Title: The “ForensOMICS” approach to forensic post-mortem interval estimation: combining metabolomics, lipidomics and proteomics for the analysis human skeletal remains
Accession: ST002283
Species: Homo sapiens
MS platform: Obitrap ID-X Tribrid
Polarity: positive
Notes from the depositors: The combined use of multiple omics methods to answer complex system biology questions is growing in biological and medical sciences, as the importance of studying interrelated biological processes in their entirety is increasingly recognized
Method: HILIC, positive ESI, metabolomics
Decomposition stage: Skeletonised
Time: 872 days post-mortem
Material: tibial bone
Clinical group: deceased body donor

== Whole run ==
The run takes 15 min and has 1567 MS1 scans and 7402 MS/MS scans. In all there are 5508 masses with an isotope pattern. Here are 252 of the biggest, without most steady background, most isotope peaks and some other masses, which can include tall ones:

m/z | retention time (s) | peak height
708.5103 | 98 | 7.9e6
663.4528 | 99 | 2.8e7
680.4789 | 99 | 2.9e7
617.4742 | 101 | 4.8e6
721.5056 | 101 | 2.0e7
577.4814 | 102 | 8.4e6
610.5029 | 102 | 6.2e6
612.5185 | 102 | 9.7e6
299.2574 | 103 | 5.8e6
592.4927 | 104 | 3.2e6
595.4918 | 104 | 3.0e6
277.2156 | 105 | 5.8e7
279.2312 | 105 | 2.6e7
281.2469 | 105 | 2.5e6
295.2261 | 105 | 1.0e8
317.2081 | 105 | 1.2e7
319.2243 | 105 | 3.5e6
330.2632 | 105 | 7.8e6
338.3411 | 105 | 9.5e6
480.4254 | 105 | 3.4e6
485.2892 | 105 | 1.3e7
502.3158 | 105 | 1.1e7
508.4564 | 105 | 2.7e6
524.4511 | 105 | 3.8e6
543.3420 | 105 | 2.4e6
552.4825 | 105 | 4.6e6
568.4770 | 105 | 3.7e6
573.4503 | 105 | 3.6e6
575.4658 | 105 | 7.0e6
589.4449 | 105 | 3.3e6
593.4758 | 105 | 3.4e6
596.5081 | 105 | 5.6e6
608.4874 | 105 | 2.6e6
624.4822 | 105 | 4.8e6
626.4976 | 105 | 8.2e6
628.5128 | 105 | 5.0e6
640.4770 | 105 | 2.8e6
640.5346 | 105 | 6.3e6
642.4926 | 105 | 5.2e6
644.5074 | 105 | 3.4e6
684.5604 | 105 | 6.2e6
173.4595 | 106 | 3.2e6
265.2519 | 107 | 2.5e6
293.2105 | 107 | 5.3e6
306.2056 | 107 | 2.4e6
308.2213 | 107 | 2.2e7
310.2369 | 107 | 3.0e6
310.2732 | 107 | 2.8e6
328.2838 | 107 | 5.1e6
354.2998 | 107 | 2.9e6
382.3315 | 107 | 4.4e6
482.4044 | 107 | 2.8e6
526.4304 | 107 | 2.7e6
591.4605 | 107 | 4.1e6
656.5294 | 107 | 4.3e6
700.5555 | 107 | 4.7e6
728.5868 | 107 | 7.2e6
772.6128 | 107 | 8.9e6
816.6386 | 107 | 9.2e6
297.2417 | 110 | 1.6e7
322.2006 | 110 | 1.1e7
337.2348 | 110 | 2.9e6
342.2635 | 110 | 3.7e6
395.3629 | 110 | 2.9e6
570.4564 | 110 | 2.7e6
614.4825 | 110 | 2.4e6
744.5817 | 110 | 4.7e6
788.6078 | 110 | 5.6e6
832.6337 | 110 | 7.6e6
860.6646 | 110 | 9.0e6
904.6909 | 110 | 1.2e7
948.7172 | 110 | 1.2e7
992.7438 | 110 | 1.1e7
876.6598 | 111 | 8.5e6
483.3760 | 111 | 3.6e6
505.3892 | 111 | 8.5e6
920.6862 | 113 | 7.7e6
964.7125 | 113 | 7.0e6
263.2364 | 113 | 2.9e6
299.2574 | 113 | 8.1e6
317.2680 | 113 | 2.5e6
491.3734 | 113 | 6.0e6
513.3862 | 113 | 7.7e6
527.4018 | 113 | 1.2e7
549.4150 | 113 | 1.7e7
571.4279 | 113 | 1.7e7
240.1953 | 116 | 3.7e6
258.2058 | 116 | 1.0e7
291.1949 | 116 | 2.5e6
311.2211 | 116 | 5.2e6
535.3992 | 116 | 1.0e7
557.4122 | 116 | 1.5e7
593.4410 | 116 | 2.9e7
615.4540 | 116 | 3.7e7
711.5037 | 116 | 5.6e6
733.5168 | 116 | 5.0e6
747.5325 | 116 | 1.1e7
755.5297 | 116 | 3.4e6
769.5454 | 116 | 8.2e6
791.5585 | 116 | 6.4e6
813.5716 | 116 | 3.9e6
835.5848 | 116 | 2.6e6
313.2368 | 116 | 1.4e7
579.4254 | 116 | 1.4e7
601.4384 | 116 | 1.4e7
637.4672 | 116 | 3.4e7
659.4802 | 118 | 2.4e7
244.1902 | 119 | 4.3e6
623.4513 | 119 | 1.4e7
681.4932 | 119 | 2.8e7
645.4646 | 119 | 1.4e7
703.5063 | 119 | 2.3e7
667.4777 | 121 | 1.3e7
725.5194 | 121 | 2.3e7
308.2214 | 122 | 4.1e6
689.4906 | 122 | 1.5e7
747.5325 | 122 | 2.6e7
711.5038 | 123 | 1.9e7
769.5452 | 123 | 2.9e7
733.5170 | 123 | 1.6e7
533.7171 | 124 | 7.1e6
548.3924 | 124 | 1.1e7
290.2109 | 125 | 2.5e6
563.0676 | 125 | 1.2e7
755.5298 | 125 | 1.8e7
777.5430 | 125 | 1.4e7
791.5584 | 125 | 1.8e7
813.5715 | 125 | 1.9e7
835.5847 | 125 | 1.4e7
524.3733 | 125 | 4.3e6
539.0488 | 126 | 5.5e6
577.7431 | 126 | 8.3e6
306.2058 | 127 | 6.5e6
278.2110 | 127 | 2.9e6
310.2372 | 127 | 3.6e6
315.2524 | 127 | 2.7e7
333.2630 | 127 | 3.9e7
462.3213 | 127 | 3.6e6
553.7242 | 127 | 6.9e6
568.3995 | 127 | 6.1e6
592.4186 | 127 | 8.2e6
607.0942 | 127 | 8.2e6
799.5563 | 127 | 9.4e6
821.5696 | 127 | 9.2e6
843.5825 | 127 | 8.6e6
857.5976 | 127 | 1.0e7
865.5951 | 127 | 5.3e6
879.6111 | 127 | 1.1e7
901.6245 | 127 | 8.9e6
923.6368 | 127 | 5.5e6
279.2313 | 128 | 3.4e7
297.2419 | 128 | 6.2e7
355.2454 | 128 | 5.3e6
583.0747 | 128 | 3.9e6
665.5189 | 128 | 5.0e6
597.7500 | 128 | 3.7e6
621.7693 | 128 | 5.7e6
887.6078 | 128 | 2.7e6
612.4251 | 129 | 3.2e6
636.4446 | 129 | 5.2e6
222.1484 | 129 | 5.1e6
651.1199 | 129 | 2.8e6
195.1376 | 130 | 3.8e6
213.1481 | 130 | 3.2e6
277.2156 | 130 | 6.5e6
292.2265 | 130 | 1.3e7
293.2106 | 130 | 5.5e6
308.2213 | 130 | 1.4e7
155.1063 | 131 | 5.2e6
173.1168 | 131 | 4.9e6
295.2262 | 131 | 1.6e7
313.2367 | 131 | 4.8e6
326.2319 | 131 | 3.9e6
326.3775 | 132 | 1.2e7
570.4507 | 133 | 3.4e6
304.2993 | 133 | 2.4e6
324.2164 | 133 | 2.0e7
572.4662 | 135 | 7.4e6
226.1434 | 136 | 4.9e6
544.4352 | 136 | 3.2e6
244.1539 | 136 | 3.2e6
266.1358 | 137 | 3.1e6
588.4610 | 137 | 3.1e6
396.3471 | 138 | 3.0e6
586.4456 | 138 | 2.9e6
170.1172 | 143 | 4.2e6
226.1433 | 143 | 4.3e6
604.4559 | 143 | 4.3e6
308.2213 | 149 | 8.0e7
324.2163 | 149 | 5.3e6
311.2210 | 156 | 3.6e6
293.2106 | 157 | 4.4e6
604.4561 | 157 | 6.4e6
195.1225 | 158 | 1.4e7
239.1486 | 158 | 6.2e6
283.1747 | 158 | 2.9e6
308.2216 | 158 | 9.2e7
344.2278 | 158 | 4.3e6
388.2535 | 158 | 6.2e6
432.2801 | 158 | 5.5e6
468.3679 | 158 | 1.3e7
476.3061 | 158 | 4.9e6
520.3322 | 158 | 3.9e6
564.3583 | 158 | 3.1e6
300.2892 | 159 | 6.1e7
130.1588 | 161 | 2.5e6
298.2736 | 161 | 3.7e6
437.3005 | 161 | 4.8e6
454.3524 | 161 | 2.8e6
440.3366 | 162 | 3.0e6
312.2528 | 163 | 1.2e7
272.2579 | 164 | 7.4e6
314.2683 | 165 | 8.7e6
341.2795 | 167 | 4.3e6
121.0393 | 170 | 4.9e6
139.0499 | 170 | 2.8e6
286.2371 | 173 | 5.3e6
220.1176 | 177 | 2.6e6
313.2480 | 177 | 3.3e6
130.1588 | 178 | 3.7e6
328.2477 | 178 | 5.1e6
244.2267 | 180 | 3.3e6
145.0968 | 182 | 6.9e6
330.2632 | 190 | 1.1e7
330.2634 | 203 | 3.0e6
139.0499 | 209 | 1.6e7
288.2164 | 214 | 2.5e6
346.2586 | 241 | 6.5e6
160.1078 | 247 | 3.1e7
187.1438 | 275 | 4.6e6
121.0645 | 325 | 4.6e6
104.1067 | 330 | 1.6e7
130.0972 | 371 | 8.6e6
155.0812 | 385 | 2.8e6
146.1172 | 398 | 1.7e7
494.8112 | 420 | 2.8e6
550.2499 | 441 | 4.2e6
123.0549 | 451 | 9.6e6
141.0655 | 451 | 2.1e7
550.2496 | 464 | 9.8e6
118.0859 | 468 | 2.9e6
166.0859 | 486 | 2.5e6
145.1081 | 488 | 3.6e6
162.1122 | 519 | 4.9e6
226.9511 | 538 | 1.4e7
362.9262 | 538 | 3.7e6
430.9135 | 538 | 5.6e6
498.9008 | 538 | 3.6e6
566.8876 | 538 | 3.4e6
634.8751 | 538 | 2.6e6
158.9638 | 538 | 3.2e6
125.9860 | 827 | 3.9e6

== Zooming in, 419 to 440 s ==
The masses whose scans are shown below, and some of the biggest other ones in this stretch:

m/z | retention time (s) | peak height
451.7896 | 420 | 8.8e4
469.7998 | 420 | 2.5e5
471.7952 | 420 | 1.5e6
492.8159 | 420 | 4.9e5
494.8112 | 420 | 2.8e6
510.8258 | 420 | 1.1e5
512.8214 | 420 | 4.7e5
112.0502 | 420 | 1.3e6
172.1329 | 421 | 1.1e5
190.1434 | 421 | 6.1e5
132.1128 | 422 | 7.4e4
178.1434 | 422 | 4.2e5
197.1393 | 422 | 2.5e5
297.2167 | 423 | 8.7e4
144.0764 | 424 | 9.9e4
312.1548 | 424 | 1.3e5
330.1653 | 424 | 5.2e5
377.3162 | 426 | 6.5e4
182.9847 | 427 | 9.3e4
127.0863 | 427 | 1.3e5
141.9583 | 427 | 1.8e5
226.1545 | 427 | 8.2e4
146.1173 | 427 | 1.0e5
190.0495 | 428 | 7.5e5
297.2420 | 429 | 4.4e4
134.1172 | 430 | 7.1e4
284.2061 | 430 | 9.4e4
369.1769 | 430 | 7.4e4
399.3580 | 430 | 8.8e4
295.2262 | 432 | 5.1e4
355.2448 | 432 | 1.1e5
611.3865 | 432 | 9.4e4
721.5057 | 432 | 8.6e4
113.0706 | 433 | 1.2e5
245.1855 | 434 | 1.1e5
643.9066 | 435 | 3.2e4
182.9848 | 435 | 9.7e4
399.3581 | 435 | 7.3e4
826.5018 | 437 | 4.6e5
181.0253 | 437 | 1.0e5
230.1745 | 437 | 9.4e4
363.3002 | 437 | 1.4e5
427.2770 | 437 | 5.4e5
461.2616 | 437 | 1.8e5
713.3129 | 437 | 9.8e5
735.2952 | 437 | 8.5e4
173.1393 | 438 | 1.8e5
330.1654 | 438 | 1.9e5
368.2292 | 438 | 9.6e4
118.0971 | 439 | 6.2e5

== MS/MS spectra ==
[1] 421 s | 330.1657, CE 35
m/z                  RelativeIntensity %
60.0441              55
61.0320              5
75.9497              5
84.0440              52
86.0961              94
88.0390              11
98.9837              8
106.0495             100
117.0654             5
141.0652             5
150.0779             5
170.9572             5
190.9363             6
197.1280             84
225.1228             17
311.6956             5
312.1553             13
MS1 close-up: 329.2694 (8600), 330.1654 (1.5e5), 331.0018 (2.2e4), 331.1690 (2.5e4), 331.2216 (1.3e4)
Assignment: The ion is C14H24N3O6+. Confidence 1.00. Likely class: Carboxylic acids and derivatives.
Peak formulas, by exact mass:
225.1228 = C11H17N2O3+
197.1280 = C10H17N2O2+
141.0652 = C6H9N2O2+
117.0654 = C4H9N2O2+
106.0495 = C3H8NO3+
88.0390 = C3H6NO2+
86.0961 = C5H12N+
84.0440 = C4H6NO+
60.0441 = C2H6NO+
Structure candidates, most likely first:
Glu-Leu-Ser, CC(C)CC(NC(=O)C(N)CCC(=O)O)C(=O)NC(CO)C(=O)O as [M+H-H2O]+ 0.12
CC(C)CC(NC(=O)C1CCC(=O)N1)C(=O)NC(CO)C(=O)O as [M+H]+ (in silico) 0.07
Glu-Ile-Ser, CCC(C)C(NC(=O)C(N)CCC(=O)O)C(=O)NC(CO)C(=O)O as [M+H-H2O]+ 0.04
other 0.77

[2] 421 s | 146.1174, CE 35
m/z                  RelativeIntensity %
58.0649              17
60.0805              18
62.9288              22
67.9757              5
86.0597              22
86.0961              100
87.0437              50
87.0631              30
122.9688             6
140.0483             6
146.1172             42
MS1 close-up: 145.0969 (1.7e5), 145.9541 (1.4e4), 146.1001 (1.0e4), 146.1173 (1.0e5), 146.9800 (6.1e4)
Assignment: The ion is C7H16NO2+. Confidence 1.00.
Peak formulas, by exact mass:
146.1172 = C7H16NO2+ precursor
87.0437 = C4H7O2+ loss of C3H9N
86.0961 = C5H12N+ loss of C2H4O2
86.0597 = C4H8NO+ loss of C3H8O
60.0805 = C3H10N+ loss of C4H6O2
58.0649 = C3H8N+ loss of C4H8O2

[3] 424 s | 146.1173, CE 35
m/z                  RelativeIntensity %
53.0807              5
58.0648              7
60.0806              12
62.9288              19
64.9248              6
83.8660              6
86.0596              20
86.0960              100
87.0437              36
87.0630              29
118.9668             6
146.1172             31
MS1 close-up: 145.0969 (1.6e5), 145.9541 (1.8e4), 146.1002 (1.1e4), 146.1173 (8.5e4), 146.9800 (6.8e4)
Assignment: The ion is C7H16NO2+. Confidence 1.00.
Peak formulas, by exact mass:
146.1172 = C7H16NO2+ precursor
87.0437 = C4H7O2+ loss of C3H9N
86.0960 = C5H12N+ loss of C2H4O2
86.0596 = C4H8NO+ loss of C3H8O
60.0806 = C3H10N+ loss of C4H6O2
58.0648 = C3H8N+ loss of C4H8O2

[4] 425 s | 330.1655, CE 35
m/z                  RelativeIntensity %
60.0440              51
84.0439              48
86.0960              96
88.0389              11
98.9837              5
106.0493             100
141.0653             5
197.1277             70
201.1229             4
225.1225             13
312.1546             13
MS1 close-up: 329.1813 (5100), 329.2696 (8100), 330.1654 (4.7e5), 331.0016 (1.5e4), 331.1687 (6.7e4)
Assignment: The ion is C14H24N3O6+. Confidence 1.00. Likely class: Carboxylic acids and derivatives.
Peak formulas, by exact mass:
312.1546 = C14H22N3O5+ loss of H2O
225.1225 = C11H17N2O3+
201.1229 = C9H17N2O3+
197.1277 = C10H17N2O2+
141.0653 = C6H9N2O2+
106.0493 = C3H8NO3+
88.0389 = C3H6NO2+
86.0960 = C5H12N+
84.0439 = C4H6NO+
60.0440 = C2H6NO+
Structure candidates, most likely first:
Glu-Leu-Ser, CC(C)CC(NC(=O)C(N)CCC(=O)O)C(=O)NC(CO)C(=O)O as [M+H-H2O]+ 0.12
CC(C)CC(NC(=O)C1CCC(=O)N1)C(=O)NC(CO)C(=O)O as [M+H]+ (in silico) 0.07
Glu-Ile-Ser, CCC(C)C(NC(=O)C(N)CCC(=O)O)C(=O)NC(CO)C(=O)O as [M+H-H2O]+ 0.04
other 0.77

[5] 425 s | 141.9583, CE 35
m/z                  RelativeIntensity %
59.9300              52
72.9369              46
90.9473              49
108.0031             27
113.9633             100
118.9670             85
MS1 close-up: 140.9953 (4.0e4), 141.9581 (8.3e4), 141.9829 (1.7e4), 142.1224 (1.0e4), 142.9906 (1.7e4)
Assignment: Reads as inorganic or metal-containing ion. Confidence 0.80.

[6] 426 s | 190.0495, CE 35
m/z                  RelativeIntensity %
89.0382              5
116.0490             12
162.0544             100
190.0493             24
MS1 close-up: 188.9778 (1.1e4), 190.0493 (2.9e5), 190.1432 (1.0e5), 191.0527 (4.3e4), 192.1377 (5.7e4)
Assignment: [M+H]+ of C10H7NO3, probably Kynurenic acid, O=C(O)c1cc(=O)c2ccccc2[nH]1. Confidence 0.81.
Peak formulas, by exact mass:
190.0493 = C10H8NO3+ precursor
162.0544 = C9H8NO2+ loss of CO
116.0490 = C8H6N+ loss of C2H2O3
89.0382 = C7H5+
Structure candidates for C10H7NO3 [M+H]+, most likely first:
Kynurenic acid, O=C(O)c1cc(=O)c2ccccc2[nH]1 0.81
8-hydroxy-2-quinolinecarboxylic acid, O=C(O)c1ccc2cccc(O)c2n1 0.03
other 0.16

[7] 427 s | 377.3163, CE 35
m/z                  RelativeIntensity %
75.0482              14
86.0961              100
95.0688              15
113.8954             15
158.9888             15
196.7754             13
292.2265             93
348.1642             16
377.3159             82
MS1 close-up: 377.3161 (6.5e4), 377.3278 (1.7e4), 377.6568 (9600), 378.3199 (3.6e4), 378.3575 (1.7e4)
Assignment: Candidate ion formulas, none certain: C23H41N2O2+, score 0.21.

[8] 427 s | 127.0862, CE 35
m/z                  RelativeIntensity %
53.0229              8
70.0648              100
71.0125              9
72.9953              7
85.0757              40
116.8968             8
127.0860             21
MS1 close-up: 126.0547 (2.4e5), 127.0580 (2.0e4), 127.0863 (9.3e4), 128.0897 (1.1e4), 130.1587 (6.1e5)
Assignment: The ion is C6H11N2O+. Confidence 0.91.
Peak formulas, by exact mass:
127.0860 = C6H11N2O+ precursor
85.0757 = C4H9N2+ loss of C2H2O
70.0648 = C4H8N+ loss of C2H3NO
Structure candidates for C6H10N2O [M+H]+, most likely first:
4-Morpholineacetonitrile, N#CCN1CCOCC1 0.20
other 0.80

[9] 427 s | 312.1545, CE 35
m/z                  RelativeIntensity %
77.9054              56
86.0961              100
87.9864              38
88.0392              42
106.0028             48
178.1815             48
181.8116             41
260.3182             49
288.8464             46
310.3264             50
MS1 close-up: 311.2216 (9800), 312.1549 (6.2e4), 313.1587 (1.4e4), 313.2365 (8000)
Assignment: Ion formula probably C14H22N3O5+. A better scan would help confirm this. Much of the strong signal is not assigned to this ion.

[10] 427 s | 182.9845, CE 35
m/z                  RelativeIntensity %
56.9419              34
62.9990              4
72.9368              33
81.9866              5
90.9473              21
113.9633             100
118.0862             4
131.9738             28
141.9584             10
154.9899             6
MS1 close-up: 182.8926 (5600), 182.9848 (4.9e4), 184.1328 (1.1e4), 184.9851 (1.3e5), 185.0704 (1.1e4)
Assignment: Reads as inorganic or metal-containing ion. Confidence 0.80.

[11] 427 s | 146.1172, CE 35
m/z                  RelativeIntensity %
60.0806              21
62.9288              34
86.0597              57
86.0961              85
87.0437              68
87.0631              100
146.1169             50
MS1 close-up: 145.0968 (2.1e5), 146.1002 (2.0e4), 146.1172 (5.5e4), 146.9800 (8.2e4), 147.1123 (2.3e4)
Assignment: The ion is C7H16NO2+. Confidence 1.00.
Peak formulas, by exact mass:
146.1169 = C7H16NO2+ precursor
87.0437 = C4H7O2+ loss of C3H9N
86.0961 = C5H12N+ loss of C2H4O2
86.0597 = C4H8NO+ loss of C3H8O
60.0806 = C3H10N+ loss of C4H6O2

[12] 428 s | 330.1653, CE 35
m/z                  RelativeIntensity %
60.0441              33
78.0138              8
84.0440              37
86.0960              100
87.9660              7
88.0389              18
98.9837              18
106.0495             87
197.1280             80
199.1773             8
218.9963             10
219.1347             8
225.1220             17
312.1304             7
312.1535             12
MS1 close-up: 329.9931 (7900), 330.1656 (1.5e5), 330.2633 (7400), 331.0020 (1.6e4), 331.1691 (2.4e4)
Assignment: The ion is C14H24N3O6+. Confidence 1.00.
Peak formulas, by exact mass:
312.1535 = C14H22N3O5+ loss of H2O
225.1220 = C11H17N2O3+
197.1280 = C10H17N2O2+
106.0495 = C3H8NO3+
88.0389 = C3H6NO2+
86.0960 = C5H12N+
84.0440 = C4H6NO+
60.0441 = C2H6NO+
Structure candidates, most likely first:
Glu-Leu-Ser, CC(C)CC(NC(=O)C(N)CCC(=O)O)C(=O)NC(CO)C(=O)O as [M+H-H2O]+ 0.12
CC(C)CC(NC(=O)C1CCC(=O)N1)C(=O)NC(CO)C(=O)O as [M+H]+ (in silico) 0.07
Glu-Ile-Ser, CCC(C)C(NC(=O)C(N)CCC(=O)O)C(=O)NC(CO)C(=O)O as [M+H-H2O]+ 0.04
other 0.77

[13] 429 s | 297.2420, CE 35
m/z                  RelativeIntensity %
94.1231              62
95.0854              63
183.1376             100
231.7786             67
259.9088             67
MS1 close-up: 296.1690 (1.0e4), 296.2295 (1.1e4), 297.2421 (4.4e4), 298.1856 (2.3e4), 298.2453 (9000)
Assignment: The ion is C18H33O3+. Much of the strong signal is not assigned to this ion.

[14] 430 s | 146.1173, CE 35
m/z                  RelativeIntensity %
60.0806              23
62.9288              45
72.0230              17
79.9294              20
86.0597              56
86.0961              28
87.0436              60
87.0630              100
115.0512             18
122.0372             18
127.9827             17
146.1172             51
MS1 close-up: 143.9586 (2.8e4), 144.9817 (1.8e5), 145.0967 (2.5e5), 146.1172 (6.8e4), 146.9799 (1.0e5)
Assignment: The ion is C7H16NO2+.

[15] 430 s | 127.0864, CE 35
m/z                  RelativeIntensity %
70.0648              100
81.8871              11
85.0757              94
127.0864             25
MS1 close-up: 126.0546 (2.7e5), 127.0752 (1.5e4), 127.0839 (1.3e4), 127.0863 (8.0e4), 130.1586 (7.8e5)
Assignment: The ion is C6H11N2O+. Confidence 0.99.
Peak formulas, by exact mass:
127.0864 = C6H11N2O+ precursor
85.0757 = C4H9N2+ loss of C2H2O
70.0648 = C4H8N+ loss of C2H3NO
Structure candidates for C6H10N2O [M+H]+, most likely first:
4-Morpholineacetonitrile, N#CCN1CCOCC1 0.08
1-(5,6-dihydro-1H-pyridazin-2-yl)ethanone, CC(=O)N1C=CCCN1 0.04
other 0.88

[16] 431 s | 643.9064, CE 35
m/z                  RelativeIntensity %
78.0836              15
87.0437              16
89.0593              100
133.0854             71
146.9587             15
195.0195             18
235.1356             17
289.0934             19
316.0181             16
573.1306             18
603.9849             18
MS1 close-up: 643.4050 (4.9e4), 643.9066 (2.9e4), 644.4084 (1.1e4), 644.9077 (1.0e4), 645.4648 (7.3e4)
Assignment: Unassigned. The spectrum may be mixed.

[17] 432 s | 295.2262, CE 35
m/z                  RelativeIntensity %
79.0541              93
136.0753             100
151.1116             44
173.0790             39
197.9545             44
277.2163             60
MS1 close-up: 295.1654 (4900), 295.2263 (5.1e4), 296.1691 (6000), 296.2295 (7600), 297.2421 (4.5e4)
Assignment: Ion formula probably C18H31O3+.

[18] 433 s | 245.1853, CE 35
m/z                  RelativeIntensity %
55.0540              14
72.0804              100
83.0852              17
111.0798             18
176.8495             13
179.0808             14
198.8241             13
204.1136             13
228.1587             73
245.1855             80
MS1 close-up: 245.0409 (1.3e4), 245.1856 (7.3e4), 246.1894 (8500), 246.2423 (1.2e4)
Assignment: C12H25N2O3+; most likely C12H24N2O3 as [M+H]+. No structure assigned. Confidence 0.94.
Peak formulas, by exact mass:
245.1855 = C12H25N2O3+ precursor
228.1587 = C12H22NO3+ loss of NH3
111.0798 = C7H11O+
83.0852 = C6H11+
72.0804 = C4H10N+
55.0540 = C4H7+
Structure candidates for C12H24N2O3 [M+H]+, most likely first:
2-(7-aminoheptanoylamino)-3-methylbutanoic acid, CC(C)C(NC(=O)CCCCCCN)C(=O)O 0.17
NCCCCNC(=O)CCCCCCC(=O)O (in silico) 0.15
other 0.68

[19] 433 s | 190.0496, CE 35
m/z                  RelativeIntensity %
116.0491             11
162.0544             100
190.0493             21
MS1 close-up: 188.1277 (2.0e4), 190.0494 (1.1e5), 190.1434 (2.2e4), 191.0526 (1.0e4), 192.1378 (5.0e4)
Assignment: C10H8NO3+; most likely C10H7NO3 as [M+H]+. No structure assigned. Confidence 0.97.
Peak formulas, by exact mass:
190.0493 = C10H8NO3+ precursor
162.0544 = C9H8NO2+ loss of CO
116.0491 = C8H6N+ loss of C2H2O3

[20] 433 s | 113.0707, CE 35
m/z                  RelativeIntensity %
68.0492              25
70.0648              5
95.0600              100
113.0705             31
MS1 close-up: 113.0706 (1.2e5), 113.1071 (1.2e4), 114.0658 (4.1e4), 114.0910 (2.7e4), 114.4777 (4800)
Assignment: C5H9N2O+; most likely C5H8N2O as [M+H]+. No structure assigned. Confidence 0.96.
Peak formulas, by exact mass:
113.0705 = C5H9N2O+ precursor
95.0600 = C5H7N2+ loss of H2O
70.0648 = C4H8N+ loss of HNCO
68.0492 = C4H6N+ loss of CH3NO
Structure candidates for C5H8N2O [M+H]+, most likely first:
OCCc1c[nH]cn1 0.25
other 0.75

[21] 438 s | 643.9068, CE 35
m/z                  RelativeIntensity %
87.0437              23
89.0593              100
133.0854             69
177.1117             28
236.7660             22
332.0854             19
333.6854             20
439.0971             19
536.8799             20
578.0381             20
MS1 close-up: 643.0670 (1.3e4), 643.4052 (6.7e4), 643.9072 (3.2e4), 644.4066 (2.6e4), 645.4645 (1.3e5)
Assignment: Not annotated. The spectrum may be mixed.

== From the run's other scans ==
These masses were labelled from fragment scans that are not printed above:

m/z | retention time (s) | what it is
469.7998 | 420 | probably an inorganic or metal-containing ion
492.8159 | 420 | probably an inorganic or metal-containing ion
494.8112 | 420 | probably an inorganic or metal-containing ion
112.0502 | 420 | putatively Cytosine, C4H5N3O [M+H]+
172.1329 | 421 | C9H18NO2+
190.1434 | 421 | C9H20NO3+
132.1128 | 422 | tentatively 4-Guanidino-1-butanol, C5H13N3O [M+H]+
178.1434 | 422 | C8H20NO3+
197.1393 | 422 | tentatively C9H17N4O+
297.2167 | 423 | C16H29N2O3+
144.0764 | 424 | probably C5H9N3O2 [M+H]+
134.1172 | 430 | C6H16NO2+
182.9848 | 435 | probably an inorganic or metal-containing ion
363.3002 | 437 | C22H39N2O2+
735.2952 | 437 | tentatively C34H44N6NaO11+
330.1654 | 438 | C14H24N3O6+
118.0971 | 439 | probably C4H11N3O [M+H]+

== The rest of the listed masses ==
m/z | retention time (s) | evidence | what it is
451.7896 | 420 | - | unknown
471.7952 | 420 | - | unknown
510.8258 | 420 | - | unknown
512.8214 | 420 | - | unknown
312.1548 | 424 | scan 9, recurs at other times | tentatively C14H22N3O5+ (the spectrum may be mixed) (perhaps background, or a peak's tail)
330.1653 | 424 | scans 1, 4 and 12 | C14H24N3O6+
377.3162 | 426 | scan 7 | unknown
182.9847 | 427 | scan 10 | probably an inorganic or metal-containing ion
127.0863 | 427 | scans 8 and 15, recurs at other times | C6H11N2O+ (perhaps background, or a peak's tail)
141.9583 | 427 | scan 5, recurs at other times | probably an inorganic or metal-containing ion (perhaps background, or a peak's tail)
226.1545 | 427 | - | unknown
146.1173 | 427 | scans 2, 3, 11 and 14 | C7H16NO2+
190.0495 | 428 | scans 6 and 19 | likely Kynurenic acid, C10H7NO3 [M+H]+
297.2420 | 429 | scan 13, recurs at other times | probably C18H33O3+ (the spectrum may be mixed) (perhaps background, or a peak's tail)
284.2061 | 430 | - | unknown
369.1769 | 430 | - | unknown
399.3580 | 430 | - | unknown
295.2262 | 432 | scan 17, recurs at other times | tentatively C18H31O3+ (perhaps background, or a peak's tail)
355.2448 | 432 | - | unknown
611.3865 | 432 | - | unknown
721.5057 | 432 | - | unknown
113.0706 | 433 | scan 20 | probably C5H8N2O [M+H]+
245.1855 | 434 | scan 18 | probably C12H24N2O3 [M+H]+
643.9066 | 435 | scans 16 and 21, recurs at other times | unknown (perhaps background, or a peak's tail)
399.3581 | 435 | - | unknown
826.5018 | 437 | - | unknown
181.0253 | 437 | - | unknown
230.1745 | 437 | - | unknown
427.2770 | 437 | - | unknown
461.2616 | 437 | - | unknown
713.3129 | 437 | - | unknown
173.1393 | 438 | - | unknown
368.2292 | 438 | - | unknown